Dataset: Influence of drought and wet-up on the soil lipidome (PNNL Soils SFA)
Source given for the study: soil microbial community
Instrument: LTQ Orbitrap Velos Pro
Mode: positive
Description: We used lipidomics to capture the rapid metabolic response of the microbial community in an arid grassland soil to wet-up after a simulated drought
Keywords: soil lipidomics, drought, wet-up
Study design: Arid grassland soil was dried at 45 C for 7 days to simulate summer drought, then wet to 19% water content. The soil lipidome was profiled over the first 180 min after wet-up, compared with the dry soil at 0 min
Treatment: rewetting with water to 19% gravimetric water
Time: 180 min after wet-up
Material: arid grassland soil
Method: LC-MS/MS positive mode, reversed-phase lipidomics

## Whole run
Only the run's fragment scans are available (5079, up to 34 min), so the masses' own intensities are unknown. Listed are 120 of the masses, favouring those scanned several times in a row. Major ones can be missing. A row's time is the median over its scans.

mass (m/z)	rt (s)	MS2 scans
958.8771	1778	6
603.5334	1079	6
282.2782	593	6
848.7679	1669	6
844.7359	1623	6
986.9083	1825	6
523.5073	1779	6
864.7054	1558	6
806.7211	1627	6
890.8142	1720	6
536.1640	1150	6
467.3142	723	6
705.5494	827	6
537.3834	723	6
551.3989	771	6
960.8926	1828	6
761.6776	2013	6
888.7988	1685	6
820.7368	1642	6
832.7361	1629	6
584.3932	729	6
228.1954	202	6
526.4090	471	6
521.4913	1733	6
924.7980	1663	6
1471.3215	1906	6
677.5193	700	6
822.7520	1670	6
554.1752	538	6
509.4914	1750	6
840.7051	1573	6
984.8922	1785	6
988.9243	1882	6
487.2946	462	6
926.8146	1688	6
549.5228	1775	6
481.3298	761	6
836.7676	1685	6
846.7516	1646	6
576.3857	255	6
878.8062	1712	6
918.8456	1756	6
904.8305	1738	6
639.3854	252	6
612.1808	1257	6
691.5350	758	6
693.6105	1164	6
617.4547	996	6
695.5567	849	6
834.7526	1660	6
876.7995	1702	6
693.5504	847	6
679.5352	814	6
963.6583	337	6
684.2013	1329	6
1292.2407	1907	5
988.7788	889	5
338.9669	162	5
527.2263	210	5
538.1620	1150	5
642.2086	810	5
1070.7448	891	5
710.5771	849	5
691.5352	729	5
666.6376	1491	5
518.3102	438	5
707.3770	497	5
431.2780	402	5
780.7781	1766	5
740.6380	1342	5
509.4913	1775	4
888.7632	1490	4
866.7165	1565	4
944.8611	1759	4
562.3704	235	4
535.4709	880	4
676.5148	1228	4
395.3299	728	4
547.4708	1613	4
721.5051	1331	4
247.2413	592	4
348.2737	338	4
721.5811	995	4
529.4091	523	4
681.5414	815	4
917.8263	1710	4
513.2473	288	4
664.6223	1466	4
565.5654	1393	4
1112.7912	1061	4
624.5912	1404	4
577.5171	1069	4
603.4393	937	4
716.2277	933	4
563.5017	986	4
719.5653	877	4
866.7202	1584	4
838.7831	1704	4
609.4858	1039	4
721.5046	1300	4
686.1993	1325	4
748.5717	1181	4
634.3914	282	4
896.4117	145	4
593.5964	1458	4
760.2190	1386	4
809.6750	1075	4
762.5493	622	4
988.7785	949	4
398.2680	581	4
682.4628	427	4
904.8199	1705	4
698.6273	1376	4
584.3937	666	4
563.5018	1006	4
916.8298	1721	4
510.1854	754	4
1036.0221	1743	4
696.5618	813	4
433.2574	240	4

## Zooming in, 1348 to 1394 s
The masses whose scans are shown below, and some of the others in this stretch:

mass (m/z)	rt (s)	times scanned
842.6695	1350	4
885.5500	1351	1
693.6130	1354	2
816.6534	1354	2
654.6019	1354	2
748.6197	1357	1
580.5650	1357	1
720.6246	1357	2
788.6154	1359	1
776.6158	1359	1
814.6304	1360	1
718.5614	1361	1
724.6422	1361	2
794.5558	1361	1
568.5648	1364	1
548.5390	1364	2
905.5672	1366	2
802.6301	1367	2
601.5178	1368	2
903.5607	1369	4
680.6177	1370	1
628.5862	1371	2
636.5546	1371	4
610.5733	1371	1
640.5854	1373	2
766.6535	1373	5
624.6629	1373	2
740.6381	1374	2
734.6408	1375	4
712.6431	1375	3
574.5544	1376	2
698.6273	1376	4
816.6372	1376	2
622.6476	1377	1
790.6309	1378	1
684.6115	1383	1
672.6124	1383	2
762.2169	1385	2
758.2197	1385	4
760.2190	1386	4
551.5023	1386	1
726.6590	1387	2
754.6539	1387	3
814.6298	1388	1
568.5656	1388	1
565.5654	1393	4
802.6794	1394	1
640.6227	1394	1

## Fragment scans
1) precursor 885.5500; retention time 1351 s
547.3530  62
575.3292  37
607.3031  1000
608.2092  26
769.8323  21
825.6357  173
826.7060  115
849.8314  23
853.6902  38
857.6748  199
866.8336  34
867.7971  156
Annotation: Tentatively Pheophytin-b, C=Cc1c(C)c2cc3nc(c4c5[nH]c(cc6nc(cc1[nH]2)C(C=O)=C6CC)c(C)c5C(=O)C4C(=O)OC)C(CCC(=O)OCC=C(C)CCCC(C)CCCC(C)CCCC(C)C)C3C or a related isomer (C55H72N4O6, [M+H]+). This scan alone may not settle the call.
Annotated peaks:
  m/z 547.3530 C34H47N2O4+
  m/z 607.3031 C39H43O6+

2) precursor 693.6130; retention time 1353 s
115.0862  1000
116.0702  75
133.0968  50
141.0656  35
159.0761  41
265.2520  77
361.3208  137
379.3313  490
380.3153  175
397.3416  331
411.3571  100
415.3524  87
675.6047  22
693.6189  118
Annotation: C42H81N2O5+; most likely C42H80N2O5 as [M+H]+. No structure assigned.
Chance of each structure for C42H80N2O5 [M+H]+:
  CCCCCCCCCCCCCCCC(CC(=O)NC(CCCN)C(=O)O)OC(=O)CCCCCCCCCC1CC1CCCCCC: 0.24
  CCCCCCCCCC=CCCCCCCCC(=O)OC(CCCCCCCCC)CCCCCCCC(=O)NC(CCCN)C(=O)O: 0.03
  CCCCCCCCC=CCCCCCCCCC(=O)OC(CCCCCCCCCCCCCCC)CC(=O)NC(CCCN)C(=O)O (in silico): 0.03
  other: 0.70
Annotated peaks:
  m/z 115.0862 C5H11N2O+
  m/z 116.0702 C5H10NO2+
  m/z 133.0968 C5H13N2O2+
  m/z 159.0761 C6H11N2O3+
  m/z 265.2520 C18H33O+
  m/z 361.3208 C23H41N2O+
  m/z 379.3313 C23H43N2O2+
  m/z 380.3153 C23H42NO3+
  m/z 397.3416 C23H45N2O3+
  m/z 411.3571 C24H47N2O3+
  m/z 415.3524 C23H47N2O4+
  m/z 693.6189 C42H81N2O5+ (precursor)

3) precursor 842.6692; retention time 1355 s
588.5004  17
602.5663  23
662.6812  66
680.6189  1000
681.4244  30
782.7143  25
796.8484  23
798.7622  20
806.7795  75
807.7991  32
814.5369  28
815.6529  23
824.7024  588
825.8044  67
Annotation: C48H92NO10+; most likely C48H91NO10 as [M+H]+. No structure assigned.
Annotated peaks:
  m/z 662.6812 C44H88NO2+ (loss of C4H4O8)
  m/z 680.6189 C42H82NO5+ (loss of C6H10O5)

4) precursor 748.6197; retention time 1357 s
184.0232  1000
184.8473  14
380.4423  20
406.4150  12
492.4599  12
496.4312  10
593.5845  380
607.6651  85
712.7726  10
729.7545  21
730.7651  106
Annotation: Best ion formula, uncertain: C42H87NO7P+.

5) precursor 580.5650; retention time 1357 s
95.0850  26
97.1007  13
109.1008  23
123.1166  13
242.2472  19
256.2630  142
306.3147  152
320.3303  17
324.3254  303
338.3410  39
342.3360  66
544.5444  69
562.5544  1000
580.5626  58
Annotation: Tentatively the lipid Cer 37:1;O2 (C37H73NO3, [M+H]+).
Annotated peaks:
  m/z 256.2630 C16H34NO+
  m/z 306.3147 C21H40N+
  m/z 324.3254 C21H42NO+
  m/z 342.3360 C21H44NO2+
  m/z 544.5444 C37H70NO+ (loss of 2 H2O)
  m/z 562.5544 C37H72NO2+ (loss of H2O)
  m/z 580.5626 C37H74NO3+ (precursor)

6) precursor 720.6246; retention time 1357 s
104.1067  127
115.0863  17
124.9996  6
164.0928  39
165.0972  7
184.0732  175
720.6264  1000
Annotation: Tentatively the lipid LPC O-33:0 (C41H86NO6P, [M+H]+).
Annotated peaks:
  m/z 104.1067 C5H14NO+
  m/z 184.0732 C5H15NO4P+
  m/z 720.6264 C41H87NO6P+ (precursor)

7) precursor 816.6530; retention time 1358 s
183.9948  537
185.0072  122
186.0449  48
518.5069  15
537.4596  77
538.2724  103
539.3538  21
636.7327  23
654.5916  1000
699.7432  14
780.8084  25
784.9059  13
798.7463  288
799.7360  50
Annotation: Best ion formula, uncertain: C46H90NO10+. This scan alone may not settle the call.
Annotated peaks:
  m/z 185.0072 C7H5O6+
  m/z 654.5916 C44H78O3+•

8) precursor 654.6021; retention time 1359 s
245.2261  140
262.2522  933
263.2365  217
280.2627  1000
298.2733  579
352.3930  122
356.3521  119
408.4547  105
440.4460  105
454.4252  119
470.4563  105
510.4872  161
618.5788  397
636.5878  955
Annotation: C40H80NO5+; most likely C40H79NO5 as [M+H]+. No structure assigned.
Annotated peaks:
  m/z 245.2261 C18H29+
  m/z 262.2522 C18H32N+
  m/z 263.2365 C18H31O+
  m/z 280.2627 C18H34NO+
  m/z 298.2733 C18H36NO2+
  m/z 352.3930 C24H50N+
  m/z 356.3521 C22H46NO2+
  m/z 408.4547 C28H58N+
  m/z 440.4460 C28H58NO2+
  m/z 454.4252 C28H56NO3+
  m/z 470.4563 C29H60NO3+ (loss of C11H20O2)
  m/z 510.4872 C32H64NO3+ (loss of C8H16O2)
  m/z 618.5788 C40H76NO3+ (loss of 2 H2O)

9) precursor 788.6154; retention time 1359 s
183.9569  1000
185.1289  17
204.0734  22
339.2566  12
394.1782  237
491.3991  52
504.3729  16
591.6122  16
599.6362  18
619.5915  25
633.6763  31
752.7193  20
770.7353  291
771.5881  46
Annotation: Best ion formula, uncertain: C44H87NO8P+. This scan alone may not settle the call.

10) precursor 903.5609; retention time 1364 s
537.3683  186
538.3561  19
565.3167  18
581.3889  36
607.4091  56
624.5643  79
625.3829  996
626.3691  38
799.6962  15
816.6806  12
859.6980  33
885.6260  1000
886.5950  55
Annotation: Best ion formula, uncertain: C55H75N4O7+. This scan alone may not settle the call.
Annotated peaks:
  m/z 537.3683 C33H49N2O4+
  m/z 607.4091 C37H55N2O5+
  m/z 625.3829 C36H53N2O7+

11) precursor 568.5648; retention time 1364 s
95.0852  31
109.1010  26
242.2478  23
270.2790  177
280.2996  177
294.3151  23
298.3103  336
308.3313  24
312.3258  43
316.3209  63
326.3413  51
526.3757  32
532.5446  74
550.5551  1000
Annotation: Tentatively the lipid Cer 36:0;O2 (C36H73NO3, [M+H]+).
Annotated peaks:
  m/z 270.2790 C17H36NO+
  m/z 280.2996 C19H38N+
  m/z 298.3103 C19H40NO+
  m/z 312.3258 C20H42NO+
  m/z 316.3209 C19H42NO2+
  m/z 326.3413 C21H44NO+
  m/z 532.5446 C36H70NO+ (loss of 2 H2O)
  m/z 550.5551 C36H72NO2+ (loss of H2O)

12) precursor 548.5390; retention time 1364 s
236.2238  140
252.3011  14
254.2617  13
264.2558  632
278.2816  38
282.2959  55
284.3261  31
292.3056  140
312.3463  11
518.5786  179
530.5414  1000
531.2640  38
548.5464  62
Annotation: Best ion formula, uncertain: C36H70NO2+. This scan alone may not settle the call. Some main peaks are unassigned, so the spectrum may be mixed.

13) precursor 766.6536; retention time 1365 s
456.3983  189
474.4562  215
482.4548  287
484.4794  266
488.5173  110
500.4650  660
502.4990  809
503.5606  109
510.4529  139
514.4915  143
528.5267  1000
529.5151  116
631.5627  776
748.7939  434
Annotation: Tentatively the lipid HexCer 40:1;O2 (C46H89NO8, [M+H-H2O]+).
Annotated peaks:
  m/z 482.4548 C30H60NO3+
  m/z 488.5173 C34H66N+
  m/z 500.4650 C30H62NO4+
  m/z 502.4990 C34H64NO+
  m/z 528.5267 C37H68O+•
  m/z 631.5627 C41H75O4+ (loss of C5H13NO3)

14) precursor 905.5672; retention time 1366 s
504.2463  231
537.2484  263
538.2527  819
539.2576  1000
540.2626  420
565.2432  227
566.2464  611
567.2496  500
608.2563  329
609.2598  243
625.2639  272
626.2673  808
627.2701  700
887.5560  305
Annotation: Tentatively C=Cc1c(C)c2cc3nc(c4c5nc(cc6[nH]c(cc1[nH]2)c(C)c6CC)C(C)=C5C(=O)OC4(O)C(=O)OC)C(CCC(=O)OCC=C(C)CCCC(C)CCCC(C)CCCC(C)C)C3C or a related isomer (C55H74N4O7, [M+H]+). What was isolated is the M+2 isotope of that ion.

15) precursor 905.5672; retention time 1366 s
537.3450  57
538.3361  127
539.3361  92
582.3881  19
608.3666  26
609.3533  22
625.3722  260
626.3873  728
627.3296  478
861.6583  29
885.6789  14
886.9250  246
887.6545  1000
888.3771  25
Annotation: Best ion formula, uncertain: C55H75N4O7+. What was isolated is the M+2 isotope of that ion.

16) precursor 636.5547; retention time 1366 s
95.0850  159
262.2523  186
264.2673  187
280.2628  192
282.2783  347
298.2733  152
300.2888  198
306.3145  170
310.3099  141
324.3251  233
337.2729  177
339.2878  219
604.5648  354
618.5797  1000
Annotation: Ion formula C39H74NO5+; adduct and structure open. Likely class: Glycerolipids.
Annotated peaks:
  m/z 95.0850 C7H11+
  m/z 262.2523 C18H32N+
  m/z 264.2673 C18H34N+
  m/z 280.2628 C18H34NO+
  m/z 282.2783 C18H36NO+
  m/z 298.2733 C18H36NO2+
  m/z 300.2888 C18H38NO2+
  m/z 306.3145 C21H40N+
  m/z 310.3099 C20H40NO+
  m/z 324.3251 C21H42NO+
  m/z 337.2729 C21H37O3+
  m/z 339.2878 C21H39O3+

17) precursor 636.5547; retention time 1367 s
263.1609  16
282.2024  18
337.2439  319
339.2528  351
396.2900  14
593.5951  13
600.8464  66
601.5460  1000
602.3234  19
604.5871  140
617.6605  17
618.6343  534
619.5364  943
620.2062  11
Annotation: Ion formula C39H74NO5+; adduct and structure open. This scan alone may not settle the call.

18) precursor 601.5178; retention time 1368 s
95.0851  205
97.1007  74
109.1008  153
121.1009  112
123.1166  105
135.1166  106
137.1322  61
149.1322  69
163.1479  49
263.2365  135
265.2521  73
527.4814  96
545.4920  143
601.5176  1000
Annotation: C39H69O4+; most likely C39H70O5 as [M+H-H2O]+. No structure assigned.
Annotated peaks:
  m/z 95.0851 C7H11+
  m/z 97.1007 C7H13+
  m/z 109.1008 C8H13+
  m/z 121.1009 C9H13+
  m/z 123.1166 C9H15+
  m/z 135.1166 C10H15+
  m/z 137.1322 C10H17+
  m/z 149.1322 C11H17+
  m/z 163.1479 C12H19+
  m/z 263.2365 C18H31O+
  m/z 265.2521 C18H33O+
  m/z 527.4814 C36H63O2+ (loss of C3H6O2)
  m/z 545.4920 C36H65O3+ (loss of C3H4O)
  m/z 601.5176 C39H69O4+ (precursor)

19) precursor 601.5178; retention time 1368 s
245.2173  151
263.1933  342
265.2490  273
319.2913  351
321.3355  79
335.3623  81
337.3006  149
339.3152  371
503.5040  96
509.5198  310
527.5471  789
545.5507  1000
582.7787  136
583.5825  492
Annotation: Best ion formula, uncertain: C39H69O4+. This scan alone may not settle the call. Some main peaks are unassigned, so the spectrum may be mixed.

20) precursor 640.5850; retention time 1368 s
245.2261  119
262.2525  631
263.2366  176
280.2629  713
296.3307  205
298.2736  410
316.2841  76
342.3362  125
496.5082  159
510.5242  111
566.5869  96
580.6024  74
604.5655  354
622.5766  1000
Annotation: Tentatively the lipid Cer 39:1;O4 (C39H77NO5, [M+H]+).
Annotated peaks:
  m/z 245.2261 C18H29+
  m/z 262.2525 C18H32N+
  m/z 263.2366 C18H31O+
  m/z 280.2629 C18H34NO+
  m/z 296.3307 C20H42N+
  m/z 298.2736 C18H36NO2+
  m/z 316.2841 C18H38NO3+
  m/z 342.3362 C21H44NO2+
  m/z 496.5082 C32H66NO2+ (loss of C7H12O3)
  m/z 510.5242 C33H68NO2+ (loss of C6H10O3)
  m/z 566.5869 C37H76NO2+ (loss of C2H2O3)
  m/z 604.5655 C39H74NO3+ (loss of 2 H2O)
  m/z 622.5766 C39H76NO4+ (loss of H2O)

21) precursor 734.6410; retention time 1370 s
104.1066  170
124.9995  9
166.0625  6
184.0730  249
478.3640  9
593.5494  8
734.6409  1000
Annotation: Tentatively the lipid PC O-34:0 (C42H88NO6P, [M+H]+).
Annotated peaks:
  m/z 104.1066 C5H14NO+
  m/z 184.0730 C5H15NO4P+
  m/z 734.6409 C42H89NO6P+ (precursor)

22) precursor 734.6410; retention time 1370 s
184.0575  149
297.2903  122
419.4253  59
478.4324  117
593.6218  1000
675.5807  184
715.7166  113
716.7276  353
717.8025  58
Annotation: Best ion formula, uncertain: C42H89NO6P+. This scan alone may not settle the call.

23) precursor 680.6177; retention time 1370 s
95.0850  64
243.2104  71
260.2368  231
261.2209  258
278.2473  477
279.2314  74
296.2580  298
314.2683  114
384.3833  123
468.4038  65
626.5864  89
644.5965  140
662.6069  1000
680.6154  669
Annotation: Ion formula C42H82NO5+; adduct and structure open.
Annotated peaks:
  m/z 95.0850 C7H11+
  m/z 243.2104 C18H27+
  m/z 260.2368 C18H30N+
  m/z 261.2209 C18H29O+
  m/z 278.2473 C18H32NO+
  m/z 279.2314 C18H31O2+
  m/z 296.2580 C18H34NO2+
  m/z 314.2683 C18H36NO3+
  m/z 384.3833 C24H50NO2+
  m/z 468.4038 C28H54NO4+
  m/z 626.5864 C42H76NO2+ (loss of 3 H2O)
  m/z 644.5965 C42H78NO3+ (loss of 2 H2O)
  m/z 662.6069 C42H80NO4+ (loss of H2O)
  m/z 680.6154 C42H82NO5+ (precursor)

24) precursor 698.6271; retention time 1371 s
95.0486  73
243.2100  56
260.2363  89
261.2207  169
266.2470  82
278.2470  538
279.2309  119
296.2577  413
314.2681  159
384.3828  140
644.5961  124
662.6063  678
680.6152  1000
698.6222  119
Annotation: C42H84NO6+; most likely C42H83NO6 as [M+H]+. No structure assigned.
Annotated peaks:
  m/z 95.0486 C6H7O+
  m/z 243.2100 C18H27+
  m/z 260.2363 C18H30N+
  m/z 261.2207 C18H29O+
  m/z 266.2470 C17H32NO+
  m/z 278.2470 C18H32NO+
  m/z 279.2309 C18H31O2+
  m/z 296.2577 C18H34NO2+
  m/z 314.2681 C18H36NO3+
  m/z 384.3828 C24H50NO2+
  m/z 644.5961 C42H78NO3+ (loss of 3 H2O)
  m/z 662.6063 C42H80NO4+ (loss of 2 H2O)
  m/z 680.6152 C42H82NO5+ (loss of H2O)
  m/z 698.6222 C42H84NO6+ (precursor)

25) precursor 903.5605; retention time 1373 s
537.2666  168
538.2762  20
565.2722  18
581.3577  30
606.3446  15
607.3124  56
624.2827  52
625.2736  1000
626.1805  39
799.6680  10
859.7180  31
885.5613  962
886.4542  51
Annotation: Best ion formula, uncertain: C55H75N4O7+. This scan alone may not settle the call.

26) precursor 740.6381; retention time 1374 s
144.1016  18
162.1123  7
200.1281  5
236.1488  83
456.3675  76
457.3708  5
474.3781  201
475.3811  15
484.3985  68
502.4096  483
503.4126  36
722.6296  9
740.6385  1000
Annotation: Fragments are those of a DGTS or DGTA betaine lipid. Mass fits DGTS 34:0, C44H85NO7, as [M+H]+. Sum composition; the individual chains are not resolved.
Annotated peaks:
  m/z 236.1488 C10H22NO5+
  m/z 456.3675 C26H50NO5+
  m/z 474.3781 C26H52NO6+
  m/z 484.3985 C28H54NO5+
  m/z 502.4096 C28H56NO6+
  m/z 740.6385 C44H86NO7+ (precursor)

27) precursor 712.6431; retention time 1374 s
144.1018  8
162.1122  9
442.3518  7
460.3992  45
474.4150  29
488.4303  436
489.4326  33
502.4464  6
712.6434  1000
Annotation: Best ion formula, uncertain: C43H86NO6+.
Annotated peaks:
  m/z 460.3992 C26H54NO5+
  m/z 474.4150 C27H56NO5+
  m/z 488.4303 C28H58NO5+
  m/z 712.6434 C43H86NO6+ (precursor)

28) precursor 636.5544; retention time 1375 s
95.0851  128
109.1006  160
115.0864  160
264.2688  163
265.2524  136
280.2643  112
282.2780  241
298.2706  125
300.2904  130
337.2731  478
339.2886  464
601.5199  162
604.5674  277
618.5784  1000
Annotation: Appears at about the same time as scan 18, and the two masses fit one molecule, C39H70O5, as [M+H-H2O]+ there and [M+NH4]+ here. So this ion is probably C39H74NO5+.
Annotated peaks:
  m/z 95.0851 C7H11+
  m/z 109.1006 C8H13+
  m/z 264.2688 C18H34N+
  m/z 265.2524 C18H33O+
  m/z 282.2780 C18H36NO+
  m/z 337.2731 C21H37O3+
  m/z 339.2886 C21H39O3+
  m/z 601.5199 C39H69O4+ (loss of H2O + NH3)

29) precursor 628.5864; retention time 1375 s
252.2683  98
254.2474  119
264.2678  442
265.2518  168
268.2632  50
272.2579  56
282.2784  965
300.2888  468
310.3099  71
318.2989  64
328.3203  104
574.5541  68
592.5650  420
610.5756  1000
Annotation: C38H78NO5+; most likely C38H77NO5 as [M+H]+. No structure assigned.
Annotated peaks:
  m/z 252.2683 C17H34N+
  m/z 254.2474 C16H32NO+
  m/z 264.2678 C18H34N+
  m/z 265.2518 C18H33O+
  m/z 268.2632 C17H34NO+
  m/z 272.2579 C16H34NO2+
  m/z 282.2784 C18H36NO+
  m/z 300.2888 C18H38NO2+
  m/z 310.3099 C20H40NO+
  m/z 318.2989 C18H40NO3+
  m/z 328.3203 C20H42NO2+
  m/z 574.5541 C38H72NO2+ (loss of 3 H2O)
  m/z 592.5650 C38H74NO3+ (loss of 2 H2O)
  m/z 610.5756 C38H76NO4+ (loss of H2O)

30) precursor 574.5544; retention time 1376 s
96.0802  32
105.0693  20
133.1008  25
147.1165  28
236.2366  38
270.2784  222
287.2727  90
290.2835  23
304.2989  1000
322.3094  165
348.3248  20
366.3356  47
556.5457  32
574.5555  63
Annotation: Ion formula C38H72NO2+; adduct and structure open.
Annotated peaks:
  m/z 270.2784 C17H36NO+
  m/z 287.2727 C21H35+
  m/z 304.2989 C21H38N+
  m/z 322.3094 C21H40NO+
  m/z 366.3356 C23H44NO2+
  m/z 574.5555 C38H72NO2+ (precursor)

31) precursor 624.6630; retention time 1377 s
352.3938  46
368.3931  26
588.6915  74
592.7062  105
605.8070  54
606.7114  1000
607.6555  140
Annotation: Reads as inorganic or metal-containing ion. This scan alone may not settle the call.

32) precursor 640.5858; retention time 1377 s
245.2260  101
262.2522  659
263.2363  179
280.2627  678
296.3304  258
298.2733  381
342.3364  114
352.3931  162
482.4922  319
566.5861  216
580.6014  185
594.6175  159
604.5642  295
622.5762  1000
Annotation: Tentatively the lipid Cer 39:1;O4 (C39H77NO5, [M+H]+).
Annotated peaks:
  m/z 245.2260 C18H29+
  m/z 262.2522 C18H32N+
  m/z 263.2363 C18H31O+
  m/z 280.2627 C18H34NO+
  m/z 296.3304 C20H42N+
  m/z 298.2733 C18H36NO2+
  m/z 342.3364 C21H44NO2+
  m/z 352.3931 C24H50N+
  m/z 482.4922 C31H64NO2+ (loss of C8H14O3)
  m/z 566.5861 C37H76NO2+ (loss of C2H2O3)
  m/z 604.5642 C39H74NO3+ (loss of 2 H2O)
  m/z 622.5762 C39H76NO4+ (loss of H2O)

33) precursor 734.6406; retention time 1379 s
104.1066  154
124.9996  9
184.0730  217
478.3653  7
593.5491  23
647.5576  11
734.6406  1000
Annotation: Tentatively the lipid PC O-34:0 (C42H88NO6P, [M+H]+).
Annotated peaks:
  m/z 104.1066 C5H14NO+
  m/z 184.0730 C5H15NO4P+
  m/z 734.6406 C42H89NO6P+ (precursor)

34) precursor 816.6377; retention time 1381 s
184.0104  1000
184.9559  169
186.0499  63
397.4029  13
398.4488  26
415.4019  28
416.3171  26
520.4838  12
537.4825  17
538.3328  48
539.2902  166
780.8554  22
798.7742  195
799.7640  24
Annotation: Best ion formula, uncertain: C46H89NO8P+. What was isolated is the M+2 isotope of that ion.

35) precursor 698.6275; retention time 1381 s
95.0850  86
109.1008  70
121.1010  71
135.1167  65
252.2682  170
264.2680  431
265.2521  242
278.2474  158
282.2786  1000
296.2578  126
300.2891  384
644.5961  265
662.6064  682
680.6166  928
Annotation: C42H84NO6+; most likely C42H83NO6 as [M+H]+. No structure assigned. Likely class: Sphingolipids.
Annotated peaks:
  m/z 95.0850 C7H11+
  m/z 109.1008 C8H13+
  m/z 121.1010 C9H13+
  m/z 135.1167 C10H15+
  m/z 252.2682 C17H34N+
  m/z 264.2680 C18H34N+
  m/z 265.2521 C18H33O+
  m/z 278.2474 C18H32NO+
  m/z 282.2786 C18H36NO+
  m/z 296.2578 C18H34NO2+
  m/z 300.2891 C18H38NO2+
  m/z 644.5961 C42H78NO3+ (loss of 3 H2O)
  m/z 662.6064 C42H80NO4+ (loss of 2 H2O)
  m/z 680.6166 C42H82NO5+ (loss of H2O)

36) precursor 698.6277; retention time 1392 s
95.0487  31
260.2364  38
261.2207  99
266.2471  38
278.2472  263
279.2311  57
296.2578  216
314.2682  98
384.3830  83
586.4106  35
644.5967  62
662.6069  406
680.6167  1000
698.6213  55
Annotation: C42H84NO6+; most likely C42H83NO6 as [M+H]+. No structure assigned.
Annotated peaks:
  m/z 261.2207 C18H29O+
  m/z 278.2472 C18H32NO+
  m/z 279.2311 C18H31O2+
  m/z 296.2578 C18H34NO2+
  m/z 314.2682 C18H36NO3+
  m/z 384.3830 C24H50NO2+
  m/z 644.5967 C42H78NO3+ (loss of 3 H2O)
  m/z 662.6069 C42H80NO4+ (loss of 2 H2O)
  m/z 680.6167 C42H82NO5+ (loss of H2O)
  m/z 698.6213 C42H84NO6+ (precursor)

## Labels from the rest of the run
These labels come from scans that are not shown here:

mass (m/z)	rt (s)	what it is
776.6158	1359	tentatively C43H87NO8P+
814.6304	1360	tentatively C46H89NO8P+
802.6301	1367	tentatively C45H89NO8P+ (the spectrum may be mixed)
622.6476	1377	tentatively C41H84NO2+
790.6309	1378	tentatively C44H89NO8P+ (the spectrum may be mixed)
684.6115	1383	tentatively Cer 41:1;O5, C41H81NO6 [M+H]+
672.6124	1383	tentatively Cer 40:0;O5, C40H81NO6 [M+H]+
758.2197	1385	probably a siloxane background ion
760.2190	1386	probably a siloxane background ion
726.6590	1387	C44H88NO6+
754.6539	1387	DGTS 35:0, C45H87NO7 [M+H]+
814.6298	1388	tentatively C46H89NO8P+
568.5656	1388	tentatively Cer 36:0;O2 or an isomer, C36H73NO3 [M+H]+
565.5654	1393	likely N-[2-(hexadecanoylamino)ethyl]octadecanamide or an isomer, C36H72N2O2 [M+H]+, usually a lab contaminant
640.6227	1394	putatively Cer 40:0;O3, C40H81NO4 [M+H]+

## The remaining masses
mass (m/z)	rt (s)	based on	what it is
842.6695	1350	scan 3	probably C48H91NO10 [M+H]+
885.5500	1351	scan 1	tentatively Pheophytin-b or an isomer, C55H72N4O6 [M+H]+
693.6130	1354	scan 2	probably C42H80N2O5 [M+H]+
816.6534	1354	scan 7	tentatively C46H90NO10+
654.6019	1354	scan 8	probably C40H79NO5 [M+H]+
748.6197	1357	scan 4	tentatively C42H87NO7P+
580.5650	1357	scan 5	tentatively Cer 37:1;O2, C37H73NO3 [M+H]+
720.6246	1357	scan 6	tentatively LPC O-33:0, C41H86NO6P [M+H]+
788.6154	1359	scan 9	tentatively C44H87NO8P+
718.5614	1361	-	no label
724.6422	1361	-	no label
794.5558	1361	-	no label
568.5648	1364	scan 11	tentatively Cer 36:0;O2, C36H73NO3 [M+H]+
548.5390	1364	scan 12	tentatively C36H70NO2+ (the spectrum may be mixed)
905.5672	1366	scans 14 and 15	perhaps an isotope peak of C55H75N4O7+
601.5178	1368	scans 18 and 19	probably C39H70O5 [M+H-H2O]+
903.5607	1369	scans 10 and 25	tentatively C55H75N4O7+
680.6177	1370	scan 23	C42H82NO5+
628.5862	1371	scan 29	probably C38H77NO5 [M+H]+
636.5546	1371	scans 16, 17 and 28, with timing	probably [M+NH4]+ of the molecule that gives 601.5178 (C39H70O5)
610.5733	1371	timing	probably [M+H-H2O]+ of the molecule that gives 628.5862 (C38H77NO5)
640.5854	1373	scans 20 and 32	tentatively Cer 39:1;O4, C39H77NO5 [M+H]+
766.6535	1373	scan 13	tentatively HexCer 40:1;O2, C46H89NO8 [M+H-H2O]+
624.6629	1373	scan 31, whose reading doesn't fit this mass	no label
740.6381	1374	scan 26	DGTS 34:0, C44H85NO7 [M+H]+
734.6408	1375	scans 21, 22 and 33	tentatively PC O-34:0, C42H88NO6P [M+H]+
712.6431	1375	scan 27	tentatively C43H86NO6+
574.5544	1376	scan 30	C38H72NO2+
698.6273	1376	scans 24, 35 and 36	probably C42H83NO6 [M+H]+
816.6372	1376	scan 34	perhaps an isotope peak of C46H89NO8P+
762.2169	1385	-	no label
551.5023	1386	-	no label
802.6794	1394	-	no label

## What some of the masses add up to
- At 1368 s, 2 masses probably come from one molecule, C39H70O5: 601.5178 [M+H-H2O]+ and 636.5546 [M+NH4]+.
- At 1371 s, 2 masses probably come from one molecule, C38H77NO5: 628.5862 [M+H]+ and 610.5733 [M+H-H2O]+.